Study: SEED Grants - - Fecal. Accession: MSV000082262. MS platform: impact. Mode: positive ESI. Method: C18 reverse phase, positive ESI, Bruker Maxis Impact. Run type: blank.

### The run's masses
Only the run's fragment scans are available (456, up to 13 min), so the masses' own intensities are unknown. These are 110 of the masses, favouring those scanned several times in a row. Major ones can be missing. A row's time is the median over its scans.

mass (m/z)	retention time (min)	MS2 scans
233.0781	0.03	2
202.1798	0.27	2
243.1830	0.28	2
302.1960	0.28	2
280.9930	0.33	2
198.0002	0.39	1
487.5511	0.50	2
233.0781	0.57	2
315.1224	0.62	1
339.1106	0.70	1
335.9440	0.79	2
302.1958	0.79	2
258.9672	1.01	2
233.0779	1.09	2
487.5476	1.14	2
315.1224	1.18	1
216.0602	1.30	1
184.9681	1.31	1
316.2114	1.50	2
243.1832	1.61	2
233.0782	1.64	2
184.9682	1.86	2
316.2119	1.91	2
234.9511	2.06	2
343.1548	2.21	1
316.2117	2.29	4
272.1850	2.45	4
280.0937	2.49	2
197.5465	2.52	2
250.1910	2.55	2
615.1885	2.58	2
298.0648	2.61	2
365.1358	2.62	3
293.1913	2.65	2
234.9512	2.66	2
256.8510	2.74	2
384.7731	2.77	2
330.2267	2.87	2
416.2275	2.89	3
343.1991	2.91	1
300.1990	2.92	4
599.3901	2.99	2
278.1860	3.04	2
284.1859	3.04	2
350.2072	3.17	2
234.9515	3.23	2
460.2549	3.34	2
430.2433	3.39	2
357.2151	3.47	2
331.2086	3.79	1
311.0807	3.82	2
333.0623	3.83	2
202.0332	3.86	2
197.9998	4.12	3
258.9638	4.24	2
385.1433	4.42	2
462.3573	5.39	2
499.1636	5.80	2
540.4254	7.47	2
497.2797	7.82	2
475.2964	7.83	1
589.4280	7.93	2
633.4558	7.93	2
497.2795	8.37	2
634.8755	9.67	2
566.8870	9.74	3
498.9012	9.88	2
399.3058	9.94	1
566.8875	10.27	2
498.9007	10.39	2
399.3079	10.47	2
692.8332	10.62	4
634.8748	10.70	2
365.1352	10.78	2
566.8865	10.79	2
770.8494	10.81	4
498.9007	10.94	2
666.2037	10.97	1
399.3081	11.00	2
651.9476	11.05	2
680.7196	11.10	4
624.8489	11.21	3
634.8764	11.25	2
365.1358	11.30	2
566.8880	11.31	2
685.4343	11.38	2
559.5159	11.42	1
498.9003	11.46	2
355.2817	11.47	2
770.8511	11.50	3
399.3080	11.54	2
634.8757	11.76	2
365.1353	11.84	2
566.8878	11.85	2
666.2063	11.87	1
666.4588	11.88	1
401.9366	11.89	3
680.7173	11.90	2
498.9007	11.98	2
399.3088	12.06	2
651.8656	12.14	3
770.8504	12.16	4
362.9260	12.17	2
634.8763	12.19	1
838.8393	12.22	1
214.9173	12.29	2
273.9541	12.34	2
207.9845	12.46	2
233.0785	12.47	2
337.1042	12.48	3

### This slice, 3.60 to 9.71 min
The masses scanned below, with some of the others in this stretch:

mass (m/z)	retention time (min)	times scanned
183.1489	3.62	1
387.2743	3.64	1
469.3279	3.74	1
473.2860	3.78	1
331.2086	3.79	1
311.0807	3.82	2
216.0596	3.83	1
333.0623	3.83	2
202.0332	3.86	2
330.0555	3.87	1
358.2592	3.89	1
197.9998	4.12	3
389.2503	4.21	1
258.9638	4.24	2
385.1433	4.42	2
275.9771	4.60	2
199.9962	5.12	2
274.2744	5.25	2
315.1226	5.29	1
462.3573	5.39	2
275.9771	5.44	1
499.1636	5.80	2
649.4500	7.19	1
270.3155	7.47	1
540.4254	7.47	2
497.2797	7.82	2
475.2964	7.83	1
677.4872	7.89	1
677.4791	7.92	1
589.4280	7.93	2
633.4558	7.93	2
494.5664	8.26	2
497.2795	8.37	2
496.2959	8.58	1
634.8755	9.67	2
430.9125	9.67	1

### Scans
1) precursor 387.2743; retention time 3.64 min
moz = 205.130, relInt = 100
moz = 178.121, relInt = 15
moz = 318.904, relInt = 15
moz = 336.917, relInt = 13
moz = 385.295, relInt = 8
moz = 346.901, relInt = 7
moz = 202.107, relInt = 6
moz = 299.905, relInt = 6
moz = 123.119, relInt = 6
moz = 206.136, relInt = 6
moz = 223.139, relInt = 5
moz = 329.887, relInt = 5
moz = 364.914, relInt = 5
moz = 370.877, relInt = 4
Tentative composition C20H36N4NaO2+.
Assigned peaks: 123.119: C9H15+ | 205.130: C10H18N2NaO+ loss of C10H18N2O

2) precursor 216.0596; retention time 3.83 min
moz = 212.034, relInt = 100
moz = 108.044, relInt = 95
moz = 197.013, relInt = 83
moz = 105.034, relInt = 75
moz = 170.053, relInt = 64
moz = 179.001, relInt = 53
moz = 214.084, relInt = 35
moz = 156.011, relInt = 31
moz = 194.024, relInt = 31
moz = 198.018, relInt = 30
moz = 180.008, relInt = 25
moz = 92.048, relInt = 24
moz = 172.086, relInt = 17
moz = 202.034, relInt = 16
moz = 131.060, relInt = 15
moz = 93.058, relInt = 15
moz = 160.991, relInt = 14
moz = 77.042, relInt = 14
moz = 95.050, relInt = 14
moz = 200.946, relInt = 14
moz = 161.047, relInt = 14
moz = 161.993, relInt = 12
Probably not a sample metabolite as such: calcium adduct ion, CaC7H16N2OS+.

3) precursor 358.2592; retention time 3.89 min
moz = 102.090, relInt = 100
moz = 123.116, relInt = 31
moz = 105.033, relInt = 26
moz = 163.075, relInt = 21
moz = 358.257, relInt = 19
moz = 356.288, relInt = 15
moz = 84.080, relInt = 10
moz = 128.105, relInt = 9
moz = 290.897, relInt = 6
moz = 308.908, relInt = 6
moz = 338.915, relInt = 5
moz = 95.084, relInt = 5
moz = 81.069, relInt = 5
Tentative formulas, best first: C19H36NO5+ 0.65. If right, neutral C19H35NO5, [M+H]+. Assuming C19H36NO5+: assigned ions: 163.075 C10H11O2+, 123.116 C9H15+, 105.033 C7H5O+, 102.090 C5H12NO+, 95.084 C7H11+, 84.080 C5H10N+, 81.069 C6H9+.

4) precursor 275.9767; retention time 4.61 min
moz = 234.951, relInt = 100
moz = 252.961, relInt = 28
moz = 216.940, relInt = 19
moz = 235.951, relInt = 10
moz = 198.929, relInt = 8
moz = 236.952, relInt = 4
Reads as inorganic or metal-containing ion.

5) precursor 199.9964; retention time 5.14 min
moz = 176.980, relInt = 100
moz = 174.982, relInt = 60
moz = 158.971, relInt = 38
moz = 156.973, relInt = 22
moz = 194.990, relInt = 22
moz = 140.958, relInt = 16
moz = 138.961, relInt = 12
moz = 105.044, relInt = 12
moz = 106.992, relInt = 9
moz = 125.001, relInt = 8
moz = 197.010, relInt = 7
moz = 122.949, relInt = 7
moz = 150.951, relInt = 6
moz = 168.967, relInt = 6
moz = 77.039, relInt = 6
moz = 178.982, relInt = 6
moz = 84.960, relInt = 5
Reads as inorganic or metal-containing ion.

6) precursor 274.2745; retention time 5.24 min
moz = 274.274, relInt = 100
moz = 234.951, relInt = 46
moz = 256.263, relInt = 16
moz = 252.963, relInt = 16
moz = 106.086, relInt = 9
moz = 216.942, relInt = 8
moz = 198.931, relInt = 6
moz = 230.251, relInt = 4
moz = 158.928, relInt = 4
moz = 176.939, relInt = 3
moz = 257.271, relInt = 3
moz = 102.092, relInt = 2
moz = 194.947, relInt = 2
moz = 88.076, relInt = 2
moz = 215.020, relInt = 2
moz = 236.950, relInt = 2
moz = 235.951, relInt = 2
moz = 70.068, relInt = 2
Ion formula C16H36NO2+; adduct and structure open.

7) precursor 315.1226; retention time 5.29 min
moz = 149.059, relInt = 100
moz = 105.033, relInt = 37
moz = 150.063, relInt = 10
Likely Diethylene glycol dibenzoate, O=C(OCCOCCOC(=O)c1ccccc1)c1ccccc1 or a close isomer (C18H18O5, [M+H]+).
Structure candidates for C18H18O5 [M+H]+, most likely first: Diethylene glycol dibenzoate, O=C(OCCOCCOC(=O)c1ccccc1)c1ccccc1 0.42 | other 0.58
Assigned peaks: 105.033: C7H5O+ | 149.059: C9H9O2+ loss of C9H10O3

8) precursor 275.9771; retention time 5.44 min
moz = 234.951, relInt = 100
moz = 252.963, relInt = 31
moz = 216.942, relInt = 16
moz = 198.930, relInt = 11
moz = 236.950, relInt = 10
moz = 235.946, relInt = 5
Reads as inorganic or metal-containing ion.

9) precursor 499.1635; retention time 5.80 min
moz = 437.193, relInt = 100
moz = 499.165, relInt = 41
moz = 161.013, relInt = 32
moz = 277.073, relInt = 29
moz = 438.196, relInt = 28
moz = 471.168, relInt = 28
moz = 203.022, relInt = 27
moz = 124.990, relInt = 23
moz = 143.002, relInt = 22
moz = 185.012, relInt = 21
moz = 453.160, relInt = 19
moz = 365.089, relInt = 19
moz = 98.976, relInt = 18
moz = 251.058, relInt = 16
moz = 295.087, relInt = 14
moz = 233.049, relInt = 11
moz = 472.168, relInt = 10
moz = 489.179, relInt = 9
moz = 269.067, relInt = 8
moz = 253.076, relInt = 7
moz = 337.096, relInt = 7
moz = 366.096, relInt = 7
Reads as metal adduct ion. This scan alone may not settle the call.

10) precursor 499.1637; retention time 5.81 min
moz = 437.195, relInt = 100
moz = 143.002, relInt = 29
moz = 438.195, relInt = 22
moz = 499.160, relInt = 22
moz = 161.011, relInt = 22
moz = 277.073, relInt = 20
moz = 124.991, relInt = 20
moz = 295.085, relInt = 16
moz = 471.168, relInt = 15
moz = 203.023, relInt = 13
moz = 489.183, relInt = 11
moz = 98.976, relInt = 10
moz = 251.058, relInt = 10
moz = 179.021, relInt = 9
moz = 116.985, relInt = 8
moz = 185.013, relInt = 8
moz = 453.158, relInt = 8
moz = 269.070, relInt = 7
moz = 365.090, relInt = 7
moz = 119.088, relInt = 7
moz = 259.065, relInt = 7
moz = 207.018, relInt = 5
Reads as metal adduct ion. This scan alone may not settle the call.

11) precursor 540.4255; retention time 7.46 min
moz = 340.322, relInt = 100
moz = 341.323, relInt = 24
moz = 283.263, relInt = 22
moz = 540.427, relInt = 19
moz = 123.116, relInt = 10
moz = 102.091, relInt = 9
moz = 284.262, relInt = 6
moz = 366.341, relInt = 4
Ion C31H58NO6+, likely [M+H]+ of C31H57NO6; structure open.
Structure candidates for C31H57NO6 [M+H]+, most likely first: CCCCCCCCCCCCCCCC(=O)OCCN1C(C)(C)CC(OC(=O)CCC(=O)O)CC1(C)C (in silico) 0.23 | other 0.77
Assigned peaks: 102.091: C5H12NO+ | 123.116: C9H15+ | 283.263: C18H35O2+ | 284.262: C17H34NO2+ | 340.322: C21H42NO2+ | 366.341: C23H44NO2+ loss of C8H14O4 | 540.427: precursor

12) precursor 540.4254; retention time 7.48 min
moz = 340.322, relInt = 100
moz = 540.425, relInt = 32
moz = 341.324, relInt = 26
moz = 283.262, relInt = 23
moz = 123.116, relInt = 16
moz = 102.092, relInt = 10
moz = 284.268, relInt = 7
Ion C31H58NO6+, likely [M+H]+ of C31H57NO6; structure open.
Structure candidates for C31H57NO6 [M+H]+, most likely first: CCCCCCCCCCCCCCCC(=O)OCCN1C(C)(C)CC(OC(=O)CCC(=O)O)CC1(C)C (in silico) 0.23 | other 0.77
Assigned peaks: 102.092: C5H12NO+ | 123.116: C9H15+ | 283.262: C18H35O2+ | 340.322: C21H42NO2+ | 540.425: precursor

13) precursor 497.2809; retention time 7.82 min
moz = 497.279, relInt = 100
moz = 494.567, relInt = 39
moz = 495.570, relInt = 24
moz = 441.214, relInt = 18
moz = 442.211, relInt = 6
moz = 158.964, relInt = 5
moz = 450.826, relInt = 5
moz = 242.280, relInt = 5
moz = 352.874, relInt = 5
Ion formula C28H43NaO4P+; adduct and structure open. Another ion of the same compound would help confirm this.

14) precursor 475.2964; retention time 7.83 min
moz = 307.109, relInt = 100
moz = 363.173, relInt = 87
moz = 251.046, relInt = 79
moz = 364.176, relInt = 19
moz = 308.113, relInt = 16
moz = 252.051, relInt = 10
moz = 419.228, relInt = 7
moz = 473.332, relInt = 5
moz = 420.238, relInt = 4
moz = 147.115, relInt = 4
Tentatively bis(2,4-ditert-butylphenyl) hydrogen phosphate, CC(C)(C)c1ccc(OP(=O)(O)Oc2ccc(C(C)(C)C)cc2C(C)(C)C)c(C(C)(C)C)c1 (C28H43O4P, [M+H]+). Class: Organic phosphoric acids and derivatives.
Structure candidates for C28H43O4P [M+H]+, most likely first: bis(2,4-ditert-butylphenyl) hydrogen phosphate, CC(C)(C)c1ccc(OP(=O)(O)Oc2ccc(C(C)(C)C)cc2C(C)(C)C)c(C(C)(C)C)c1 0.57 | other 0.43
Assigned peaks: 147.115: C11H15+ | 251.046: C12H12O4P+ | 307.109: C16H20O4P+ loss of C12H24 | 363.173: C20H28O4P+ loss of C8H16

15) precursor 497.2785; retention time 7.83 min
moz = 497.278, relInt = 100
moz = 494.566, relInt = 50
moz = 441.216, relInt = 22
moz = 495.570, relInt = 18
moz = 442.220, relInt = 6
Elutes with scan 14, and the two masses fit one molecule, C28H43O4P, as [M+H]+ there and [M+Na]+ here. That would make the ion C28H43NaO4P+.

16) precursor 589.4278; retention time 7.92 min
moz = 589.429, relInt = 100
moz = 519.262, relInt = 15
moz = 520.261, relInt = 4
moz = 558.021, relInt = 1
Tentative composition C30H62NaO9+. Another ion of the same compound would help confirm this.

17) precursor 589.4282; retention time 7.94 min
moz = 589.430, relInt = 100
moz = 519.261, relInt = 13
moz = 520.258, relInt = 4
Tentative composition C30H62NaO9+. Another ion of the same compound would help confirm this.

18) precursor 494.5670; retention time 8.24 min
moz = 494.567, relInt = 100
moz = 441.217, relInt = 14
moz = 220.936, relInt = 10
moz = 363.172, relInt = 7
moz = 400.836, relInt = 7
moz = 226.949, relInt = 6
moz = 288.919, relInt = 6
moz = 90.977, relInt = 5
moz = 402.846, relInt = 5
Reads as inorganic or metal-containing ion. This scan alone may not settle the call.

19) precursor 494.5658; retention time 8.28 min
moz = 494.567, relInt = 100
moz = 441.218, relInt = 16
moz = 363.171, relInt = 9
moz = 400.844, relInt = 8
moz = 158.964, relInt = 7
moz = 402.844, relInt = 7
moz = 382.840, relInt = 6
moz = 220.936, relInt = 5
Reads as inorganic or metal-containing ion.

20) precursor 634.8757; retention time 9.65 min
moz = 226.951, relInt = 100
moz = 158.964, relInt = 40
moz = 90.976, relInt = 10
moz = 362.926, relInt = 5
Reads as salt cluster ion.

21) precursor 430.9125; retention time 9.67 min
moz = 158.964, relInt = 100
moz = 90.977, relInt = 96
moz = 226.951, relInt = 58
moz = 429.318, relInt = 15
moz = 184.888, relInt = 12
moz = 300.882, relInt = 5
Reads as salt cluster ion.

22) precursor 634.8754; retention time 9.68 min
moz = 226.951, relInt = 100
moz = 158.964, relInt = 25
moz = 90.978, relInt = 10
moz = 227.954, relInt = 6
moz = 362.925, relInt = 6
Reads as salt cluster ion.

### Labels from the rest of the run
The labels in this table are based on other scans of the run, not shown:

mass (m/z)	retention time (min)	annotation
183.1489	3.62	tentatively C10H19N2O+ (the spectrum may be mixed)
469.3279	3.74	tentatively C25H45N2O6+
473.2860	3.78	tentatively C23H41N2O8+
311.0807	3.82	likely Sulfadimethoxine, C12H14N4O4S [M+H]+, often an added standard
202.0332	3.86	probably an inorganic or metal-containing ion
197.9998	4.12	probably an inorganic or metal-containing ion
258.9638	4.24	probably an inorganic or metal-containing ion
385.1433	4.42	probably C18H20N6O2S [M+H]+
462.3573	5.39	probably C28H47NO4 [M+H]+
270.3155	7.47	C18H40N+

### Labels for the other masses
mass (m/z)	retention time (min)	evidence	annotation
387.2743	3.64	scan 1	tentatively C20H36N4NaO2+
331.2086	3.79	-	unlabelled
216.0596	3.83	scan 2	probably a calcium adduct ion
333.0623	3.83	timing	probably [M+Na]+ of the molecule that gives 311.0807 (likely Sulfadimethoxine), often an added standard
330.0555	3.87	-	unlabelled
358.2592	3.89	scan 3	unlabelled
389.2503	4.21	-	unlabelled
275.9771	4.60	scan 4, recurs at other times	probably an inorganic or metal-containing ion (perhaps background, or a peak's tail)
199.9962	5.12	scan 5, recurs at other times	probably an inorganic or metal-containing ion (perhaps background, or a peak's tail)
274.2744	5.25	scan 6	probably C16H36NO2+
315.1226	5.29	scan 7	likely Diethylene glycol dibenzoate or an isomer, C18H18O5 [M+H]+, usually a lab contaminant
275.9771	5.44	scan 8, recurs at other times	probably an inorganic or metal-containing ion (perhaps background, or a peak's tail)
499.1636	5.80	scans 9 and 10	probably a metal adduct ion
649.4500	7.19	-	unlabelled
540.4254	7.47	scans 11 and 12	probably C31H57NO6 [M+H]+
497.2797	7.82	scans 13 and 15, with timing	probably [M+Na]+ of the molecule that gives 475.2964 (C28H43O4P), usually a lab contaminant
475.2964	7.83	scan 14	tentatively bis(2,4-ditert-butylphenyl) hydrogen phosphate, C28H43O4P [M+H]+, usually a lab contaminant
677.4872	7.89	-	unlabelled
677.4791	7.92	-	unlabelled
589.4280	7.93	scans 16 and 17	tentatively C30H62NaO9+
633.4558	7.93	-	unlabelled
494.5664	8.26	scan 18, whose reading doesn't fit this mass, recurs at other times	unlabelled (perhaps background, or a peak's tail)
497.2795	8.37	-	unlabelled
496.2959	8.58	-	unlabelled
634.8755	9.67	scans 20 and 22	probably a salt cluster ion
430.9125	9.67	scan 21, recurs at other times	probably a salt cluster ion (perhaps background, or a peak's tail)

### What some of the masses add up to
- At 3.82 min, 2 masses probably come from one molecule, likely Sulfadimethoxine (C12H14N4O4S), often an added standard: 311.0807 [M+H]+ and 333.0623 [M+Na]+.
- At 7.83 min, 2 masses probably come from one molecule, tentatively bis(2,4-ditert-butylphenyl) hydrogen phosphate (C28H43O4P), usually a lab contaminant: 475.2964 [M+H]+ and 497.2797 [M+Na]+.